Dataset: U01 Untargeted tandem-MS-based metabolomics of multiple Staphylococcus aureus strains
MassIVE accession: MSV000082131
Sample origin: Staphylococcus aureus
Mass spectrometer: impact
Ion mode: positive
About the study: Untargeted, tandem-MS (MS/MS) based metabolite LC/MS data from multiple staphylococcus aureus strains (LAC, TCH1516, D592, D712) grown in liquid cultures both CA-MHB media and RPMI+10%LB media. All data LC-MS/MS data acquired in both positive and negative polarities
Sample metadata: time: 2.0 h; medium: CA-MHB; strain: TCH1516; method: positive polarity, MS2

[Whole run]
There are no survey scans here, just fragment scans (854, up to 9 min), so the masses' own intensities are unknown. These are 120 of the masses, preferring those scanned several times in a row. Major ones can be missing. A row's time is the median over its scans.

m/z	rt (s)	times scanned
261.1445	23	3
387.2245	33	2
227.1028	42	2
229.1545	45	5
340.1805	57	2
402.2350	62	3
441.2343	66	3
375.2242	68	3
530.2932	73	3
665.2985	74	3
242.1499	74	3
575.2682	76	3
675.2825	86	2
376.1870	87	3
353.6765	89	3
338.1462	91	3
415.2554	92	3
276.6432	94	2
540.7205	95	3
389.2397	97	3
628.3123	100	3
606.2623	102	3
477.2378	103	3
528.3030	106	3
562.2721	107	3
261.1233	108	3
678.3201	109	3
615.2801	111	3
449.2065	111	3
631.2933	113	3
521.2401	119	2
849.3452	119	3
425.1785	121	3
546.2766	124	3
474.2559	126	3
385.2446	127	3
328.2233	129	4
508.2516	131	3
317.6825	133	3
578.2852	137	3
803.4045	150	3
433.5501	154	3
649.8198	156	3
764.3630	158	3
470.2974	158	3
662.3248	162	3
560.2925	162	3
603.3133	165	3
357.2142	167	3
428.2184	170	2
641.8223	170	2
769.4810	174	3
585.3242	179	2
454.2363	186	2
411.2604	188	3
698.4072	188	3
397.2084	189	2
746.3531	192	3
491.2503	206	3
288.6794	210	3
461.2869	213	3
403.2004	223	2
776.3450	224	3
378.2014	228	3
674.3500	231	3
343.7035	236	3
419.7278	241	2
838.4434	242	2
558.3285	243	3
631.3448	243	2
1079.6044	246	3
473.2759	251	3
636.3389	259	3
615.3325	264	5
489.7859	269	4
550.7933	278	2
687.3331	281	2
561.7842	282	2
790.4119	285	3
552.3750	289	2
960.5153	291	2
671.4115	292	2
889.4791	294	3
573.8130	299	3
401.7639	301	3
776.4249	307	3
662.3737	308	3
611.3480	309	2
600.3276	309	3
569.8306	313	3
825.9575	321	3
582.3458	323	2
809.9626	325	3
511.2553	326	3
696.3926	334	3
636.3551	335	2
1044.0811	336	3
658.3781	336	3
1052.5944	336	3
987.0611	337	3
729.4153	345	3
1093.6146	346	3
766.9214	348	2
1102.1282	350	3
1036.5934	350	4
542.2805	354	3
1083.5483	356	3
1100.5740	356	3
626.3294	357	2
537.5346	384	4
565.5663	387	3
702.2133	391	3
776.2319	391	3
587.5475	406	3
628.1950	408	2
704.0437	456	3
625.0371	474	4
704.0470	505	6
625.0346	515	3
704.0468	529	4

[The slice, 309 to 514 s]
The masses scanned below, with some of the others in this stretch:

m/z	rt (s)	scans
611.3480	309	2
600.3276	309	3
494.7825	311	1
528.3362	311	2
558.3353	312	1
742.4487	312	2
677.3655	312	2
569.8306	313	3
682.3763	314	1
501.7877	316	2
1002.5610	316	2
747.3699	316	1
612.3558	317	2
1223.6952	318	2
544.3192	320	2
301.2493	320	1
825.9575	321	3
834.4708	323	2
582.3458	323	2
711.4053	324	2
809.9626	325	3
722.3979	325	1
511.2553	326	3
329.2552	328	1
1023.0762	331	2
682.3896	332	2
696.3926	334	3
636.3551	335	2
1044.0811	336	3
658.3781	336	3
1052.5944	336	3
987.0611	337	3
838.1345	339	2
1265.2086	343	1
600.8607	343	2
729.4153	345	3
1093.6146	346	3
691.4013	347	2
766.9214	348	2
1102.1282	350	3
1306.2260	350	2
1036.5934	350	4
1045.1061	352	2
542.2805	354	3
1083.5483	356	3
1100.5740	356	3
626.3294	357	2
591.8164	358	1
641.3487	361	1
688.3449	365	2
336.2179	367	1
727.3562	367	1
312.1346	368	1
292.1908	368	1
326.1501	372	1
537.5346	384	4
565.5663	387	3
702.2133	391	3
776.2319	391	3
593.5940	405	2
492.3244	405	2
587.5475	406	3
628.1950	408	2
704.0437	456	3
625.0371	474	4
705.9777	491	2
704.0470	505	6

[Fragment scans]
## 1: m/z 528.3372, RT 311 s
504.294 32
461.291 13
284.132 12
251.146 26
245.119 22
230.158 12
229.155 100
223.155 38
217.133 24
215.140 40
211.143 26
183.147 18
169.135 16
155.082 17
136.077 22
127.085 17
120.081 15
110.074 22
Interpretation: Small ions: 120.081 C8H10N+. Possible markers: 120.081 (phenylalanine immonium).

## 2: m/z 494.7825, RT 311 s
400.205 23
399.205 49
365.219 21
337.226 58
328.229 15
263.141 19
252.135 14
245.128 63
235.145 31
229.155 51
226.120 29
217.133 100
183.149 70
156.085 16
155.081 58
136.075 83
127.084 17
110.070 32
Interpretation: No annotation.

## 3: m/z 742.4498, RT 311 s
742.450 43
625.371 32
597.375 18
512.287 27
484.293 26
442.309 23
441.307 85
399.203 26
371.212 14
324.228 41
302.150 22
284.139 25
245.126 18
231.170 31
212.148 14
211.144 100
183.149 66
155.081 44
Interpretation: [M+H]+ of C38H59N7O8; a weak lead is CCC(C)C(NC(=O)C(NC(=O)C1CCCN1C(=O)C(Cc1ccccc1)NC(=O)C1CCCN1C(=O)CN)C(C)CC)C(=O)NC(C(=O)O)C(C)C or something close to it. Confidence 0.52.
Possible structures for C38H59N7O8 [M+H]+ (probability):
  CCC(C)C(NC(=O)C(NC(=O)C1CCCN1C(=O)C(Cc1ccccc1)NC(=O)C1CCCN1C(=O)CN)C(C)CC)C(=O)NC(C(=O)O)C(C)C (0.42)
  CCC(C)C(NC(=O)C1CCCN1C(=O)C(Cc1ccccc1)NC(=O)C1CCCN1C(=O)CN)C(=O)NC(CC(C)C)C(=O)NC(C(=O)O)C(C)C (0.12)
  not listed (0.46)
Peak formulas, by exact mass:
  742.450 = C38H60N7O8+ precursor
  512.287 = C27H38N5O5+
  484.293 = C26H38N5O4+
  284.139 = C16H18N3O2+
  245.126 = C14H17N2O2+
  231.170 = C11H23N2O3+
  211.144 = C11H19N2O2+
  183.149 = C10H19N2O+
  155.081 = C7H11N2O2+

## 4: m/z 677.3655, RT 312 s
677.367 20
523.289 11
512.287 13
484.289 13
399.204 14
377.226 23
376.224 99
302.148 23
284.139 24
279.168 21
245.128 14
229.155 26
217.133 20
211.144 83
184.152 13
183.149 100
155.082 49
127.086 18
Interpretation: Likely formula C36H48N6O7 ([M+H]+, ion C36H49N6O7+). Confidence 0.96. Class: Polypeptides.
Peak formulas, by exact mass:
  677.367 = C36H49N6O7+ precursor
  484.289 = C26H38N5O4+ (loss of C10H11NO3)
  302.148 = C16H20N3O3+
  284.139 = C16H18N3O2+
  279.168 = C15H23N2O3+
  245.128 = C14H17N2O2+
  229.155 = C11H21N2O3+
  217.133 = C13H17N2O+
  211.144 = C11H19N2O2+
  183.149 = C10H19N2O+
  155.082 = C7H11N2O2+
  127.086 = C6H11N2O+

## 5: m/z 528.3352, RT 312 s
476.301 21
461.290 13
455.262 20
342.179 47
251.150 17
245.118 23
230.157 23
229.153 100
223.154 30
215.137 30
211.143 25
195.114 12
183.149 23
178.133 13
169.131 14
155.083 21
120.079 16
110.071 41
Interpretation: Unassigned.

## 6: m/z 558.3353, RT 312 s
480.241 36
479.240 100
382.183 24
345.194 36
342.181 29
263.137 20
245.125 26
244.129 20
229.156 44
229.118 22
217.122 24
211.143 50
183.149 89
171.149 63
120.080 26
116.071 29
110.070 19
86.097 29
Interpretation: Small ions: 120.080 C8H10N+, 116.071 C5H10NO2+, 86.097 C5H12N+. Possible markers: 120.080 (phenylalanine immonium), 86.097 (leucine or isoleucine immonium).

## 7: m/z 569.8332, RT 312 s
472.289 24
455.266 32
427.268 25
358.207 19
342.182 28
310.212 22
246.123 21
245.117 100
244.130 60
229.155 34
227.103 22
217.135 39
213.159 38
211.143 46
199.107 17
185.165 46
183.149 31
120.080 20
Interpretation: No annotation.

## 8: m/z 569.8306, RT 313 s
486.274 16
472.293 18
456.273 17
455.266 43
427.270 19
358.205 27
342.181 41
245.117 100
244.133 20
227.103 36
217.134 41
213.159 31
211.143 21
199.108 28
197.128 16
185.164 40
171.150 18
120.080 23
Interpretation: Small ions: 171.150 C9H19N2O+, 120.080 C8H10N+. Possible markers: 120.080 (phenylalanine immonium).

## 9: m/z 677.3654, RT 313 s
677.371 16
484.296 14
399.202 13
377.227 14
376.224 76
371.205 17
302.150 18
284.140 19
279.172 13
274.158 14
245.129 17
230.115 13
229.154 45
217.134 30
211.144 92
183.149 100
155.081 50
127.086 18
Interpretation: Likely formula C36H48N6O7 ([M+H]+, ion C36H49N6O7+). Confidence 0.93.
Possible structures for C36H48N6O7 [M+H]+ (probability):
  CC(C)CC(NC(=O)C1CCCN1C(=O)C(Cc1ccccc1)NC(=O)C1CCCN1C(=O)CN)C(=O)NC(Cc1ccccc1)C(=O)O (in silico) (0.07)
  CCC(C)C(NC(=O)C1CCCN1C(=O)C(Cc1ccccc1)NC(=O)C1CCCN1C(=O)CN)C(=O)NC(Cc1ccccc1)C(=O)O (in silico) (0.04)
  not listed (0.89)
Peak formulas, by exact mass:
  274.158 = C20H20N+
  229.154 = C11H21N2O3+
  217.134 = C13H17N2O+
  211.144 = C11H19N2O2+
  183.149 = C10H19N2O+
  155.081 = C7H11N2O2+
  127.086 = C6H11N2O+

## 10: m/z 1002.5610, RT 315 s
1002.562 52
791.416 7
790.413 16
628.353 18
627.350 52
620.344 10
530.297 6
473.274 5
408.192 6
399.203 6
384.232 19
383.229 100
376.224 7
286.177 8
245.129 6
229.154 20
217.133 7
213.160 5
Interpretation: Likely formula C52H75N9O11 ([M+H]+, ion C52H76N9O11+). Confidence 0.88.
Peak formulas, by exact mass:
  1002.562 = C52H76N9O11+ precursor
  229.154 = C11H21N2O3+
  217.133 = C13H17N2O+
  213.160 = C11H21N2O2+

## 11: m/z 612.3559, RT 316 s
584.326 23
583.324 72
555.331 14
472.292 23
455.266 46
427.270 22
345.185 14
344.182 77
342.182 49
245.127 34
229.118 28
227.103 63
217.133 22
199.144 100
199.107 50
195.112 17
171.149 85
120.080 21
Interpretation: Small ions: 120.080 C8H10N+. Possible markers: 120.080 (phenylalanine immonium).

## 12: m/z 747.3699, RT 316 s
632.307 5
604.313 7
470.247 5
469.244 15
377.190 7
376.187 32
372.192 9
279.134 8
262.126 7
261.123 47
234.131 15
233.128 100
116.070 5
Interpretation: Likely formula C39H50N6O9 ([M+H]+, ion C39H51N6O9+). Confidence 0.96. Class: Polypeptides.
Peak formulas, by exact mass:
  632.307 = C34H42N5O7+ (loss of C5H9NO2)
  261.123 = C14H17N2O3+
  233.128 = C13H17N2O2+
  116.070 = C5H10NO2+

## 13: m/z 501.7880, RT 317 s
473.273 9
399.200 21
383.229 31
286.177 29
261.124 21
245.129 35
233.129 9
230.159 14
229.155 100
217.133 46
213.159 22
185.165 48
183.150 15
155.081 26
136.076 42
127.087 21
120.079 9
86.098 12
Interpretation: Small ions: 136.076 C8H10NO+, 127.087 C6H11N2O+. Possible markers: 136.076 (tyrosine immonium).

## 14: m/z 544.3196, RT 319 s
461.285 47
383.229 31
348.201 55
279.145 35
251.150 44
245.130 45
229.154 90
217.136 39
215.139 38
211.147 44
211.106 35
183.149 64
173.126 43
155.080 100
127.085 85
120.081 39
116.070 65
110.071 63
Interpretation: Small ions: 120.081 C8H10N+, 116.070 C5H10NO2+. Possible markers: 120.081 (phenylalanine immonium).

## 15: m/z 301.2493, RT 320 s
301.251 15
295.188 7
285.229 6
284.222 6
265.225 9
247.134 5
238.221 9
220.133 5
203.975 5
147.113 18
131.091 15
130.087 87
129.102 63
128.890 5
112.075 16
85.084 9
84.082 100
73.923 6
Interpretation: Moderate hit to Lys-C10:0, CCCCCCCCCC(=O)NC(CCCCN)C(=O)O; C16H32N2O3 as [M+H]+. The formula is firmer than the structure. Alternative with the same formula: C10:0 N-Acyl Lysine (CCCCCCCCCC(=O)NCCCCC(N)C(=O)O).
Peak formulas, by exact mass:
  147.113 = C6H15N2O2+ (loss of C10H18O)
  130.087 = C6H12NO2+ (loss of C10H21NO)
  129.102 = C6H13N2O+ (loss of C10H20O2)
  112.075 = C6H10NO+ (loss of C10H23NO2)
  84.082 = C5H10N+

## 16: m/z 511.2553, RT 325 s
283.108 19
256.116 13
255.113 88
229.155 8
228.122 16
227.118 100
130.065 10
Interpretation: Likely formula C27H34N4O6 ([M+H]+, ion C27H35N4O6+). Confidence 0.96.
Peak formulas, by exact mass:
  283.108 = C16H15N2O3+
  255.113 = C15H15N2O2+
  229.155 = C11H21N2O3+
  227.118 = C14H15N2O+
  130.065 = C9H8N+

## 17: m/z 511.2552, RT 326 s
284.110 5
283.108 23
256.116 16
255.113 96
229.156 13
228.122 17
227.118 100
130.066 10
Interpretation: Likely formula C27H34N4O6 ([M+H]+, ion C27H35N4O6+). Confidence 0.96.
Peak formulas, by exact mass:
  283.108 = C16H15N2O3+
  255.113 = C15H15N2O2+
  227.118 = C14H15N2O+

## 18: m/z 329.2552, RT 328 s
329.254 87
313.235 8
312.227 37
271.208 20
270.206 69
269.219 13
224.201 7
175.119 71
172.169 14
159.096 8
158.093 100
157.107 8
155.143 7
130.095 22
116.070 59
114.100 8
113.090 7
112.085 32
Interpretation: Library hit: C10:0 N-Acyl Arginine; C16H32N4O3; [M+H]+; CCCCCCCCCC(=O)NC(CCCN=C(N)N)C(=O)O.
Peak formulas, by exact mass:
  329.254 = C16H33N4O3+ precursor
  312.227 = C16H30N3O3+ (loss of NH3)
  270.206 = C15H28NO3+ (piece *CCCC(NC(=O)CCCCCCCCC)C(=O)O)
  269.219 = C15H29N2O2+ (loss of CH4N2O)
  224.201 = C14H26NO+ (loss of C2H7N3O2)
  175.119 = C6H15N4O2+ (piece *NC(CCCN=C(N)N)C(=O)O)
  172.169 = C10H22NO+ (piece *NC(=O)CCCCCCCCC)
  157.107 = C6H13N4O+ (loss of C10H20O2)
  155.143 = C10H19O+ (piece *C(=O)CCCCCCCCC)
  116.070 = C5H10NO2+
  112.085 = C5H10N3+

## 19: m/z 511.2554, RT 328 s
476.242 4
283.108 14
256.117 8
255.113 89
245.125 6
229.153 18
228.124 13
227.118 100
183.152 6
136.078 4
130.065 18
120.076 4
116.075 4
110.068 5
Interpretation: Likely formula C27H34N4O6 ([M+H]+, ion C27H35N4O6+). Confidence 0.92.
Peak formulas, by exact mass:
  283.108 = C16H15N2O3+
  229.153 = C11H21N2O3+
  227.118 = C14H15N2O+
  130.065 = C9H8N+
  120.076 = C3H10N3O2+

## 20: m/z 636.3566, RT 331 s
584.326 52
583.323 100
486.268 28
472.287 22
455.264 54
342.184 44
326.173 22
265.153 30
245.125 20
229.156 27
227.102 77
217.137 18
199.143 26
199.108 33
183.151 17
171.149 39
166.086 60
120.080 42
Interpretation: Tentative composition C30H54NO13+. This spectrum alone may not be enough to confirm it. Confidence 0.68.
Peak formulas, by exact mass:
  584.326 = C26H50NO13+ (loss of C4H4)
  486.268 = C24H40NO9+ (loss of C6H14O4)
  472.287 = C24H42NO8+ (loss of C6H12O5)
  455.264 = C24H39O8+ (loss of C6H15NO5)
  342.184 = C24H24NO+
  326.173 = C20H24NO3+
  229.156 = C16H21O+
  166.086 = C9H12NO2+
  120.080 = C8H10N+

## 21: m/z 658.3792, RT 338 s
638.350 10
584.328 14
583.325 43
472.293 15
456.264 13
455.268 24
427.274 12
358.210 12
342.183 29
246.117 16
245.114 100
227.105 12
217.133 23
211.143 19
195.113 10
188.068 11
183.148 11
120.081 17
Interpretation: Small ions: 120.081 C8H10N+. Possible markers: 120.081 (phenylalanine immonium).

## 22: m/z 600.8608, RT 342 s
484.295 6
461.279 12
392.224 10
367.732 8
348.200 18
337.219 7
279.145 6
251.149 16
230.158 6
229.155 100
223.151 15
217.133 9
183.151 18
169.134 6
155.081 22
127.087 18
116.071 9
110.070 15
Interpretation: Small ions: 169.134 C9H17N2O+, 116.071 C5H10NO2+.

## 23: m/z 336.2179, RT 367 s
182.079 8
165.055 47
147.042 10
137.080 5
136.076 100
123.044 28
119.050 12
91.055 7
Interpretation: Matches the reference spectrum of C10:0 N-Acyl Tyrosine. Formula C19H29NO4, ion [M+H]+, structure CCCCCCCCCC(=O)NC(Cc1ccc(O)cc1)C(=O)O.
Peak formulas, by exact mass:
  182.079 = C9H12NO3+ (piece *NC(Cc1ccc(O)cc1)C(=O)O)
  165.055 = C9H9O3+ (piece *C(Cc1ccc(O)cc1)C(=O)O)
  136.076 = C8H10NO+ tyrosine immonium
  123.044 = C7H7O2+
  91.055 = C7H7+ benzyl/tropylium

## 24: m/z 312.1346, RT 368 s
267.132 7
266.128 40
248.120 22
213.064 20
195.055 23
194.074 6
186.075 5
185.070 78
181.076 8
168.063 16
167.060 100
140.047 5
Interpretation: Composition C17H18N3O3+; not identified further. Confidence 1.00.
Peak formulas, by exact mass:
  266.128 = C16H16N3O+ (loss of CH2O2)
  213.064 = C12H9N2O2+ (loss of C5H9NO)
  195.055 = C12H7N2O+ (loss of C5H11NO2)
  185.070 = C11H9N2O+ (loss of C6H9NO2)
  181.076 = C12H9N2+ (loss of C5H9NO3)
  167.060 = C11H7N2+ (loss of C6H11NO3)

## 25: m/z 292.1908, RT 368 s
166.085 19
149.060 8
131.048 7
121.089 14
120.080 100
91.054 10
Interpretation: [M+H]+, C17H25NO3, CCCCCCCC(=O)NC(Cc1ccccc1)C(=O)O, Phe-C8:0 [level 2].
Peak formulas, by exact mass:
  166.085 = C9H12NO2+ (piece *NC(Cc1ccccc1)C(=O)O)
  149.060 = C9H9O2+ (piece *C(Cc1ccccc1)C(=O)O)
  131.048 = C9H7O+ (loss of C8H19NO2)
  120.080 = C8H10N+ phenylalanine immonium

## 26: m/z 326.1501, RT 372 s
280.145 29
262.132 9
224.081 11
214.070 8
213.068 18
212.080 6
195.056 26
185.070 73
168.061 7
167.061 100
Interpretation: Likely formula C18H19N3O3 ([M+H]+, ion C18H20N3O3+). Confidence 0.96.
Possible structures for C18H19N3O3 [M+H]+ (probability):
  CC(C)CC(NC(=O)c1cc2c(cn1)[nH]c1ccccc12)C(=O)O (0.51)
  CCC(C)C(NC(=O)c1cc2c(cn1)[nH]c1ccccc12)C(=O)O (0.07)
  not listed (0.42)
Peak formulas, by exact mass:
  280.145 = C17H18N3O+ (loss of CH2O2)
  262.132 = C17H16N3+ (loss of CH2O2 + H2O)
  224.081 = C13H10N3O+ (loss of C5H10O2)
  213.068 = C17H9+
  212.080 = C12H10N3O+ (loss of C6H10O2)
  195.056 = C12H7N2O+ (loss of C6H13NO2)
  185.070 = C11H9N2O+ (loss of C7H11NO2)
  167.061 = C11H7N2+ (loss of C7H13NO3)

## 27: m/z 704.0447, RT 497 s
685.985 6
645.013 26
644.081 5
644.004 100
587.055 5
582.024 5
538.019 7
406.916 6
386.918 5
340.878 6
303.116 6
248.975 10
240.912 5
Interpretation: Formula C20H22FN5O18S2 ([M+H]+), rings plus double bonds: 12. No structure assigned.
Peak formulas, by exact mass:
  644.081 = C19H23FN5O17S+ (loss of COS)
  240.912 = CH2FO9S2+

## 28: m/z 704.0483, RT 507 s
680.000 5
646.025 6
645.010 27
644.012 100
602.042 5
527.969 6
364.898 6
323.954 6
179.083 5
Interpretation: Formula only (level 4): C18H20F3N3O23, [M+H]+.
Peak formulas, by exact mass:
  646.025 = C15H18F2N3O23+ (loss of C3H3F)
  645.010 = C16H16F3N2O22+ (loss of C2H5NO)
  179.083 = C6H12FN2O3+

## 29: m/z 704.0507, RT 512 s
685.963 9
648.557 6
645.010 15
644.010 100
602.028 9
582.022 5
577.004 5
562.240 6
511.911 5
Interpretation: Best formula C18H20F3N3O23 as [M+H]+; not identified further.
Peak formulas, by exact mass:
  645.010 = C16H16F3N2O22+ (loss of C2H5NO)

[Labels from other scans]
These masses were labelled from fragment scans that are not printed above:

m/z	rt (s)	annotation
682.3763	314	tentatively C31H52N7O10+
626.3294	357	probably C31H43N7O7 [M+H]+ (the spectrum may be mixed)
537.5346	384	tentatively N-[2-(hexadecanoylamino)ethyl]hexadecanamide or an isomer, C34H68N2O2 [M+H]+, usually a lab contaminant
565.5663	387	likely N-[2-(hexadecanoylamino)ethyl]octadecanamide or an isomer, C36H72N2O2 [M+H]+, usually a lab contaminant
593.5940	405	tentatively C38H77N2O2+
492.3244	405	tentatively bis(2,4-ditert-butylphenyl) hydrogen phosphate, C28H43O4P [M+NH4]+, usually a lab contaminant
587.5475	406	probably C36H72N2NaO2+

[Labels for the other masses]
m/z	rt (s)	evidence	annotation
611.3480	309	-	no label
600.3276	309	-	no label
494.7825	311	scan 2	no label
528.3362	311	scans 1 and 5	no label
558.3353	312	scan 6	no label
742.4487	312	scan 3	tentatively CCC(C)C(NC(=O)C(NC(=O)C1CCCN1C(=O)C(Cc1ccccc1)NC(=O)C1CCCN1C(=O)CN)C(C)CC)C(=O)NC(C(=O)O)C(C)C or an isomer, C38H59N7O8 [M+H]+
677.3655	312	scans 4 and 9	probably C36H48N6O7 [M+H]+
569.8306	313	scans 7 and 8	no label
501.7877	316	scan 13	no label
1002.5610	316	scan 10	probably C52H75N9O11 [M+H]+
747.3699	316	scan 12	probably C39H50N6O9 [M+H]+
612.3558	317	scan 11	no label
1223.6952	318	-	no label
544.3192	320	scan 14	no label
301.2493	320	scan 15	tentatively Lys-C10:0 or an isomer, C16H32N2O3 [M+H]+
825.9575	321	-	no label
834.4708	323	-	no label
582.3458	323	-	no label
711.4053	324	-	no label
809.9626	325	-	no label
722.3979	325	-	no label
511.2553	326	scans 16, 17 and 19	probably C27H34N4O6 [M+H]+
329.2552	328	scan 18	putatively C10:0 N-Acyl Arginine, C16H32N4O3 [M+H]+
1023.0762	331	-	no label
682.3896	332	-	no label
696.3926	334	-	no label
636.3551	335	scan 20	tentatively C30H54NO13+
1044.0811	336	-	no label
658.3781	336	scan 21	no label
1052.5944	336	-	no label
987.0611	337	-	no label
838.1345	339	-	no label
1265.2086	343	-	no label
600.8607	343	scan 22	no label
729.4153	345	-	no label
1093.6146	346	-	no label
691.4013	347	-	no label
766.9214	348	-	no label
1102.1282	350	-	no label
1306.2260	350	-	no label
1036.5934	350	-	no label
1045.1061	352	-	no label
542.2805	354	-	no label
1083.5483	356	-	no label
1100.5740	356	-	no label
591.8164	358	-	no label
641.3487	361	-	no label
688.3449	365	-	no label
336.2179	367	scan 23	putatively C10:0 N-Acyl Tyrosine, C19H29NO4 [M+H]+
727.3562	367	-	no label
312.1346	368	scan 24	C17H18N3O3+
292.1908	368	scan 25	putatively Phe-C8:0, C17H25NO3 [M+H]+
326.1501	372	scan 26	probably C18H19N3O3 [M+H]+
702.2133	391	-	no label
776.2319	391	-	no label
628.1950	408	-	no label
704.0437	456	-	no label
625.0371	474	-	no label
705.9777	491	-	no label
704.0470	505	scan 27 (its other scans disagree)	probably C20H22FN5O18S2 [M+H]+